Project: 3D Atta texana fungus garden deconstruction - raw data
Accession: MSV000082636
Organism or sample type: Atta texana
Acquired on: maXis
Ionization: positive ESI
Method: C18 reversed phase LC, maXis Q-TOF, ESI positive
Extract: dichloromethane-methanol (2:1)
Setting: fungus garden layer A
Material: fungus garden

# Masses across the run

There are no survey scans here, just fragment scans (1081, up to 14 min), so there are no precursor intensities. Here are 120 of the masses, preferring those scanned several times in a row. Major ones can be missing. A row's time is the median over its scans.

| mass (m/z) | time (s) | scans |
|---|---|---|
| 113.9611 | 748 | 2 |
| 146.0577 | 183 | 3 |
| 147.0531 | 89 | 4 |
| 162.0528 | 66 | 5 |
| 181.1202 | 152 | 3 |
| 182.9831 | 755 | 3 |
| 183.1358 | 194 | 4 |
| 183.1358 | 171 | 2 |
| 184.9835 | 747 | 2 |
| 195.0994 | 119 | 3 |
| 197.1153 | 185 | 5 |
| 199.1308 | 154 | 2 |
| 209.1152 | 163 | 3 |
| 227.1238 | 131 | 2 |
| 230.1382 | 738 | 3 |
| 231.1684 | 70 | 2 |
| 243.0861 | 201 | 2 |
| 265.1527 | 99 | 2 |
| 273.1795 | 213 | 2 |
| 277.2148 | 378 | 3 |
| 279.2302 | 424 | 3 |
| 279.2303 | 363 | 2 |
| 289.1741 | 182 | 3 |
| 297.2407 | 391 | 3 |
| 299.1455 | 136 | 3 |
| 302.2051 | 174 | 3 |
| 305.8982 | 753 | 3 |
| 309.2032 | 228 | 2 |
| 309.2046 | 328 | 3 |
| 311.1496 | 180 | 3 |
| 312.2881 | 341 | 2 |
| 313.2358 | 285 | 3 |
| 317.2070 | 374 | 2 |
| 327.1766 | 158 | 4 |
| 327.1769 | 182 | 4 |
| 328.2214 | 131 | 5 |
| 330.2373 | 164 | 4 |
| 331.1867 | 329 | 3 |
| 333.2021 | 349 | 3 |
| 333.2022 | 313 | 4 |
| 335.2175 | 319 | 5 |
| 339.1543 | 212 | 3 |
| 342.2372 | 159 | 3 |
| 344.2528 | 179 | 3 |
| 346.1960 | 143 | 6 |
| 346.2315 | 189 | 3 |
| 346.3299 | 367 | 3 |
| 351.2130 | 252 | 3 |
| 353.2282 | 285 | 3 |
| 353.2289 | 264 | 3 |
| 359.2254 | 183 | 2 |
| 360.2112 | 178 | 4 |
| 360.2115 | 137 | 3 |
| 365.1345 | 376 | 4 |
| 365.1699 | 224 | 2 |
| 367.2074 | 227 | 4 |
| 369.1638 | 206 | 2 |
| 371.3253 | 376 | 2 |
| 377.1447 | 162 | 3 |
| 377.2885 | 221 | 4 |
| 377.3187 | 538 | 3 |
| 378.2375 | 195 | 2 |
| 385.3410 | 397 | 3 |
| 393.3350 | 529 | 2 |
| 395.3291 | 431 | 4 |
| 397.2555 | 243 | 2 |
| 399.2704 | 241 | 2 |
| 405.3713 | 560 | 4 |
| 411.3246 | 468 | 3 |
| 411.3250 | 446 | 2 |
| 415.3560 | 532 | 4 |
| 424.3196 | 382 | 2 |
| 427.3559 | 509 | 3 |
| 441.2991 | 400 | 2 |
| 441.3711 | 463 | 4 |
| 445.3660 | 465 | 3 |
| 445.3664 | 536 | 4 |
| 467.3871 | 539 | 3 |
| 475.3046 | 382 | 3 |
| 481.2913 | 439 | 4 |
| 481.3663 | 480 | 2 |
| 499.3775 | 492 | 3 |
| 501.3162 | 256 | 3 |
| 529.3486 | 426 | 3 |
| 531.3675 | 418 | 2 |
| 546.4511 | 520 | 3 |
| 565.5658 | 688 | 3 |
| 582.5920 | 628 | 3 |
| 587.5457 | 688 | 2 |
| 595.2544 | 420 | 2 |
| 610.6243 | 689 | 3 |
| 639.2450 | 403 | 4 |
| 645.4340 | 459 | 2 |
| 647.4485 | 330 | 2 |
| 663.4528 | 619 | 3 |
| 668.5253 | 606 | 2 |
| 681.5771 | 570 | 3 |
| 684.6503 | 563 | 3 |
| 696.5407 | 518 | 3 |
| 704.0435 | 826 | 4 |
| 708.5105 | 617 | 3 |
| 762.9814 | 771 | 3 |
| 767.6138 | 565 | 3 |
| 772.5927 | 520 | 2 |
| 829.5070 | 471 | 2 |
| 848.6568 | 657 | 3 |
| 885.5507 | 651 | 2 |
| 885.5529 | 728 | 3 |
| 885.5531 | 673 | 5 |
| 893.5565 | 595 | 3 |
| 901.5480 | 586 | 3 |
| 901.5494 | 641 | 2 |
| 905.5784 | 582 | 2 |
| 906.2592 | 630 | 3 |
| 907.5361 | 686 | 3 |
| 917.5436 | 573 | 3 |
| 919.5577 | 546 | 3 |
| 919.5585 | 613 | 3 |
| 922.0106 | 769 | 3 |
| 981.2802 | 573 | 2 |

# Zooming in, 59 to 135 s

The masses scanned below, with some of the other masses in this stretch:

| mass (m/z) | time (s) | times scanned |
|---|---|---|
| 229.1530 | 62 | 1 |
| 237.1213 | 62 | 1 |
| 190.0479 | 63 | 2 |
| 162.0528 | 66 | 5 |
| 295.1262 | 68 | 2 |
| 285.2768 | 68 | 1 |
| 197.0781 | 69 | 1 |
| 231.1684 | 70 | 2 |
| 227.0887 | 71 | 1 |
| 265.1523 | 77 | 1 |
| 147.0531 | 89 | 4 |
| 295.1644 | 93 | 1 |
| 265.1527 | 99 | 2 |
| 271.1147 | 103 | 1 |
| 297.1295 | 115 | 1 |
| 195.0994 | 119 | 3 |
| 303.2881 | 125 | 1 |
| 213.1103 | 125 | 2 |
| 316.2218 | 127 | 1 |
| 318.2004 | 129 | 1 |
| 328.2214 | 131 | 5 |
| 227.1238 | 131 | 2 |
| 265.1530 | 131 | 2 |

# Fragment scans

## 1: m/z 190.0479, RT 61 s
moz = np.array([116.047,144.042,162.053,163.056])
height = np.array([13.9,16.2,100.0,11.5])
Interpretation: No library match. Formula: undetermined. Precursor loses CO to 162.053, CH2O2 to 144.042, C2H2O3 to 116.047.

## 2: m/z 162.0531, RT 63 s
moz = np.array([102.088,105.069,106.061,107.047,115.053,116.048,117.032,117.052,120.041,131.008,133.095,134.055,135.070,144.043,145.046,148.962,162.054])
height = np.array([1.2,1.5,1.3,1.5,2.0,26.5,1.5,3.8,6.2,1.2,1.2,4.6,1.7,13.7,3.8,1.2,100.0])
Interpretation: Ion formula probably C7H9NNaO2+. A better scan would help confirm this.

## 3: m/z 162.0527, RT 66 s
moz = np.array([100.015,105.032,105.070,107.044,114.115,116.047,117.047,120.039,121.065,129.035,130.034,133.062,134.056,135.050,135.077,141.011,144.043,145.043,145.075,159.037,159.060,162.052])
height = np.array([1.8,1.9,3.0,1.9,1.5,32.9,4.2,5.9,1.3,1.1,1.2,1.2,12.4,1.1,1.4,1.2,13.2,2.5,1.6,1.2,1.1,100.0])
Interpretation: Ion formula probably C7H9NNaO2+. A better scan would help confirm this.

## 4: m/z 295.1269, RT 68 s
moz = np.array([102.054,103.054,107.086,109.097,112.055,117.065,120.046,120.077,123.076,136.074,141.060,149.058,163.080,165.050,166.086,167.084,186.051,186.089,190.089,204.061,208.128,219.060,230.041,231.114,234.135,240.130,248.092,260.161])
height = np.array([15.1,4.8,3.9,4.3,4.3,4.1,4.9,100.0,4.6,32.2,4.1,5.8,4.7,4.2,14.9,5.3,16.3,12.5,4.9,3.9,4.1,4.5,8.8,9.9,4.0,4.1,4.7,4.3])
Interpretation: C14H19N2O5+; most likely C14H18N2O5 as [M+H]+. No structure assigned. Confidence 0.85. Class: Carboxylic acids and derivatives. A better scan would help confirm this.
Structure candidates for C14H18N2O5 [M+H]+, most likely first: Glutamylphenylalanine, NC(CCC(=O)NC(Cc1ccccc1)C(=O)O)C(=O)O 27% | none of these 73%
Peak assignments: 248.092 C13H14NO4+ (loss of CH5NO) | 231.114 C13H15N2O2+ (loss of CH2O2 + H2O) | 186.051 C8H10O5+• | 166.086 C9H12NO2+ | 165.050 C4H9N2O5+ | 123.076 C3H11N2O3+ | 103.054 C8H7+ | 102.054 C4H8NO2+

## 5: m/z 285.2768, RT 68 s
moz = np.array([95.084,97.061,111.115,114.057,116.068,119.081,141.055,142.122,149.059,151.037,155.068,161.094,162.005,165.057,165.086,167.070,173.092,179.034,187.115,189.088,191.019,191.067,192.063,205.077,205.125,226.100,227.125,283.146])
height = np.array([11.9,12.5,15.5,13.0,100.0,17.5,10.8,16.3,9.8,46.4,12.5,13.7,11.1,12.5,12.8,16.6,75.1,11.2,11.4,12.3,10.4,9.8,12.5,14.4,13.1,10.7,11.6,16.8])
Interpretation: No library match. Formula: undetermined.

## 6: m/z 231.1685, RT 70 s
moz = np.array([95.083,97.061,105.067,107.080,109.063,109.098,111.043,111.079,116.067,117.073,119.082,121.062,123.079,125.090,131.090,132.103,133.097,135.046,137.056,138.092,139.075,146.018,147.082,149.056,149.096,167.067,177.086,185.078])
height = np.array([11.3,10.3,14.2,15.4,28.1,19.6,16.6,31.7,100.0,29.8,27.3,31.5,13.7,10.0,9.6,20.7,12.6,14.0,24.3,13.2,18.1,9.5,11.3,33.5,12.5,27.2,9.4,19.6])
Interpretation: Ion formula probably C11H23N2O3+. A better scan would help confirm this. Much of the strong signal is not assigned to this ion.

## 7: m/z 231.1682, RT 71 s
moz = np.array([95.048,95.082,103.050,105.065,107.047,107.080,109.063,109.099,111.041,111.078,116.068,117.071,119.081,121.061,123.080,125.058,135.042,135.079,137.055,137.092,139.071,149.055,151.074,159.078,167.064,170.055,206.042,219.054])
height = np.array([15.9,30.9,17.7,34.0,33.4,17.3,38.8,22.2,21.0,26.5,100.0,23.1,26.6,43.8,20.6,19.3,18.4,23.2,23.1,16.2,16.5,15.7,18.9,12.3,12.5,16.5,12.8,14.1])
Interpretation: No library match. Formula: undetermined. Low-mass fragments fit 119.081 C4H11N2O2+, 105.065 C3H9N2O2+, 103.050 C3H7N2O2+.

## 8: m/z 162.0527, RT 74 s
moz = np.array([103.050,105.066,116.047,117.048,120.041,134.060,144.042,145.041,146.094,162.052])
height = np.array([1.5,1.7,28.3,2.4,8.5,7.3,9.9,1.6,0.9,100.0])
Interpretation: C7H9NNaO2+; most likely C7H9NO2 as [M+Na]+. No structure assigned. A better scan would help confirm this. Confidence 0.79.
Structure candidates for C7H9NO2 [M+Na]+, most likely first: anilinomethanediol, OC(O)Nc1ccccc1 8% | 2-pyridin-2-ylethane-1,1-diol, OC(O)Cc1ccccn1 3% | none of these 89%
Peak assignments: 162.052 C7H9NNaO2+ precursor | 144.042 C7H7NNaO+ (loss of H2O) | 120.041 C5H7NNaO+ (loss of C2H2O) | 116.047 C6H7NNa+ (loss of CH2O2)

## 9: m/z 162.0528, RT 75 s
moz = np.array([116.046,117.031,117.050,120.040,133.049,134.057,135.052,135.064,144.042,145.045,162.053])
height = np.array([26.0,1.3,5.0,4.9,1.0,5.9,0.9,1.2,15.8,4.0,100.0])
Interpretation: C7H9NNaO2+; most likely C7H9NO2 as [M+Na]+. No structure assigned. A better scan would help confirm this. Confidence 0.78.
Structure candidates for C7H9NO2 [M+Na]+, most likely first: anilinomethanediol, OC(O)Nc1ccccc1 8% | 2-pyridin-2-ylethane-1,1-diol, OC(O)Cc1ccccn1 3% | none of these 89%
Peak assignments: 162.053 C7H9NNaO2+ precursor | 144.042 C7H7NNaO+ (loss of H2O) | 134.057 C6H9NNaO+ (loss of CO) | 117.031 C6H6NaO+ (loss of CH3NO) | 116.046 C6H7NNa+ (loss of CH2O2)

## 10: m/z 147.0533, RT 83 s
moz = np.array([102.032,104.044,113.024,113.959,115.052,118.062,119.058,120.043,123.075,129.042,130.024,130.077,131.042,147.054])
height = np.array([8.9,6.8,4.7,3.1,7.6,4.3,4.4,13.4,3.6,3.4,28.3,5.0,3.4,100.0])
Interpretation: Ion formula probably C6H8N2NaO+. A better scan would help confirm this.

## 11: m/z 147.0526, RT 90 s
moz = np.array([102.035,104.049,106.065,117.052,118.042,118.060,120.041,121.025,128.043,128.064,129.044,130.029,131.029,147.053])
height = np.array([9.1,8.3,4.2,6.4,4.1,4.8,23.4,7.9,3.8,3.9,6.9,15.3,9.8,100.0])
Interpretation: Ion formula probably C6H8N2NaO+. A better scan would help confirm this.

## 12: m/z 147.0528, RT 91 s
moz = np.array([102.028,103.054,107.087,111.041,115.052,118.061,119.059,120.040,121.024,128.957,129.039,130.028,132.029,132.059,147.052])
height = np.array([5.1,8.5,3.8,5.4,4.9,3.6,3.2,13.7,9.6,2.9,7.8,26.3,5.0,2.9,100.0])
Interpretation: Ion formula probably C6H8N2NaO+. A better scan would help confirm this.

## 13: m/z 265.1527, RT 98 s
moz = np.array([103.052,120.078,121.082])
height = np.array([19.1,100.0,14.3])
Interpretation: Tentatively Phenylalanylvaline, CC(C)C(NC(=O)C(N)Cc1ccccc1)C(=O)O or a related isomer (C14H20N2O3, [M+H]+). A better scan would help confirm this. Confidence 0.53.
Structure candidates for C14H20N2O3 [M+H]+, most likely first: Phenylalanylvaline, CC(C)C(NC(=O)C(N)Cc1ccccc1)C(=O)O 13% | none of these 87%

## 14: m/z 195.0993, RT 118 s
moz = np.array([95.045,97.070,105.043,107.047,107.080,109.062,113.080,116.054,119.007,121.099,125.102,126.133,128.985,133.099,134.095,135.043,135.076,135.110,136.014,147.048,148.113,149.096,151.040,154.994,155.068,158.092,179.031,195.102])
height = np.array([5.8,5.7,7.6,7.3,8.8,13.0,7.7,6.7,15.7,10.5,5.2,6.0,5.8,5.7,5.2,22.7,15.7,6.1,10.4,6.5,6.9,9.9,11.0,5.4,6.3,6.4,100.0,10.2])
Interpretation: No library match. Formula: undetermined. Precursor loses C2H2O3 to 121.099. Low-mass fragments fit 134.095 C9H12N+.

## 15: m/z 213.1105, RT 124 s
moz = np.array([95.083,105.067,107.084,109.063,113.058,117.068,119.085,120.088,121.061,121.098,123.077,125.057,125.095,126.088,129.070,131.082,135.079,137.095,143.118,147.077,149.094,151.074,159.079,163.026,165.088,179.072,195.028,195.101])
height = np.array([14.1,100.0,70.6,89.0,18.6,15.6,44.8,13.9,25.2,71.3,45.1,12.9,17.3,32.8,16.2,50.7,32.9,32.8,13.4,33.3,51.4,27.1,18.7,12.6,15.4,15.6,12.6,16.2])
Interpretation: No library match. Formula: undetermined. Precursor loses H2O to 195.101, 3 H2O to 159.079, CH2O2 + H2O to 149.094. Low-mass fragments fit 143.118 C7H15N2O+, 119.085 C9H11+.

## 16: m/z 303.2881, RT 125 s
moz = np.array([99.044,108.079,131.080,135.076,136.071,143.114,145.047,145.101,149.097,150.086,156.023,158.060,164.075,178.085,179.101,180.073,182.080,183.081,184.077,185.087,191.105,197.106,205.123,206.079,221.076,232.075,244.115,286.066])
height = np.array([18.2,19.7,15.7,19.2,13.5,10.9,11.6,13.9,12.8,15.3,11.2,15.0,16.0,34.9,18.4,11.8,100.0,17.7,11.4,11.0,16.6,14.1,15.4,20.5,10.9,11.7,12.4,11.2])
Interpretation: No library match. Formula: undetermined. Low-mass fragments fit 99.044 C5H7O2+.

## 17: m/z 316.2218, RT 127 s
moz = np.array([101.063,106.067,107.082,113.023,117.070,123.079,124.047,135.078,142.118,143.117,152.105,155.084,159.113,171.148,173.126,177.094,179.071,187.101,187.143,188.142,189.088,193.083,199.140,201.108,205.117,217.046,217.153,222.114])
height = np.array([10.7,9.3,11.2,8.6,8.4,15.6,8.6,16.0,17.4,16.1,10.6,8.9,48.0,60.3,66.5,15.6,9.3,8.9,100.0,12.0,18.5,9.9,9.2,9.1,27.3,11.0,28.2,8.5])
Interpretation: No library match. Formula: undetermined. Low-mass fragments fit 159.113 C7H15N2O2+, 113.023 C5H5O3+.

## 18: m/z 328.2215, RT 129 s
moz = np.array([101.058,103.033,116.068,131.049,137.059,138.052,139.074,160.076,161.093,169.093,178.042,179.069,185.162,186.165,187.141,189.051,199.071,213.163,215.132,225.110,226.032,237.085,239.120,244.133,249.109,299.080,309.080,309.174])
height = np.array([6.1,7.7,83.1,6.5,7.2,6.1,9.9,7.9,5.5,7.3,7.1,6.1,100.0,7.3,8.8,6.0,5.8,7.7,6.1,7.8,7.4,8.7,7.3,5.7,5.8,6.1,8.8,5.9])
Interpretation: Ion formula probably C16H30N3O4+.

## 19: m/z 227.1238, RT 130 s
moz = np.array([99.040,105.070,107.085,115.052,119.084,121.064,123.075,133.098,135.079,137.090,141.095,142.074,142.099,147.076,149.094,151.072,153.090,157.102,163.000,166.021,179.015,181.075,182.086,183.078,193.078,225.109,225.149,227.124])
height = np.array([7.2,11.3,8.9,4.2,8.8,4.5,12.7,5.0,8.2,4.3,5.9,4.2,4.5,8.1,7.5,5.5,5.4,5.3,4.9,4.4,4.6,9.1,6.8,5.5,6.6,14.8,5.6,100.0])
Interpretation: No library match. Formula: undetermined.

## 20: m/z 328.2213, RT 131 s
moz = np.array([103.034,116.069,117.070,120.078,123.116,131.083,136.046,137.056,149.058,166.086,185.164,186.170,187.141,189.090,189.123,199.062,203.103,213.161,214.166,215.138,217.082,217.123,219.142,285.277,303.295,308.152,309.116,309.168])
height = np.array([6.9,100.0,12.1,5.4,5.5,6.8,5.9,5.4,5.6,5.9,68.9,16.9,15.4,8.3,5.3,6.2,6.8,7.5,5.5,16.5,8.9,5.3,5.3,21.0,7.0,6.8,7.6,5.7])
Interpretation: Ion formula probably C16H30N3O4+.

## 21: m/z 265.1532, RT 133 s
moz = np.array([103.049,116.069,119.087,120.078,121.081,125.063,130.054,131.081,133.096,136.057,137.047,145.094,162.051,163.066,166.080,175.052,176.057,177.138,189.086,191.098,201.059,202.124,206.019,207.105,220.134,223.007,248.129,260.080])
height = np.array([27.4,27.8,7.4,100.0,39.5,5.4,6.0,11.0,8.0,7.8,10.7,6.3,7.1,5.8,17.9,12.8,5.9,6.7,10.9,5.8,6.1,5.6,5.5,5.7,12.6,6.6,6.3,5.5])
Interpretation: C14H21N2O3+; most likely C14H20N2O3 as [M+H]+. No structure assigned. A better scan would help confirm this. Confidence 0.88.
Peak assignments: 248.129 C14H18NO3+ (loss of NH3) | 220.134 C13H18NO2+ (loss of CH3NO) | 177.138 C11H17N2+ (loss of C3H4O3) | 137.047 C7H7NO2+• | 131.081 C5H11N2O2+ | 103.049 C3H7N2O2+

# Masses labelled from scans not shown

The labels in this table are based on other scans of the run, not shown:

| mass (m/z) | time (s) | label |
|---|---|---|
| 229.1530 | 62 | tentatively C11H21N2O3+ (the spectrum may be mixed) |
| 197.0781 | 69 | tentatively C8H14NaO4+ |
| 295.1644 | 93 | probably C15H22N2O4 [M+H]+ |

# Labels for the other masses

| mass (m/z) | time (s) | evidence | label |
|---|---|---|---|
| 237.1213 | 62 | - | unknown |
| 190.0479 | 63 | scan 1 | unknown |
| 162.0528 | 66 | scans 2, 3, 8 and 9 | probably C7H9NO2 [M+Na]+ |
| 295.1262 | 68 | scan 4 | probably C14H18N2O5 [M+H]+ |
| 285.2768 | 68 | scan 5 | unknown |
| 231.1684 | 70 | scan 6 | tentatively C11H23N2O3+ (the spectrum may be mixed) |
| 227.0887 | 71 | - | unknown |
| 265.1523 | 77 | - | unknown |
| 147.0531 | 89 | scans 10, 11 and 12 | tentatively C6H8N2NaO+ |
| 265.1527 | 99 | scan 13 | tentatively Phenylalanylvaline or an isomer, C14H20N2O3 [M+H]+ |
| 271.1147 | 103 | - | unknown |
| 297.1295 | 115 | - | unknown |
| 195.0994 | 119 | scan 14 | unknown |
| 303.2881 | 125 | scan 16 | unknown |
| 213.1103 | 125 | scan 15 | unknown |
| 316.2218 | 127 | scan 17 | unknown |
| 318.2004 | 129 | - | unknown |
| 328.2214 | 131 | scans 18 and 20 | tentatively C16H30N3O4+ |
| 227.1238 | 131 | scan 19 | unknown |
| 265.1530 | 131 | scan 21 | probably C14H20N2O3 [M+H]+ |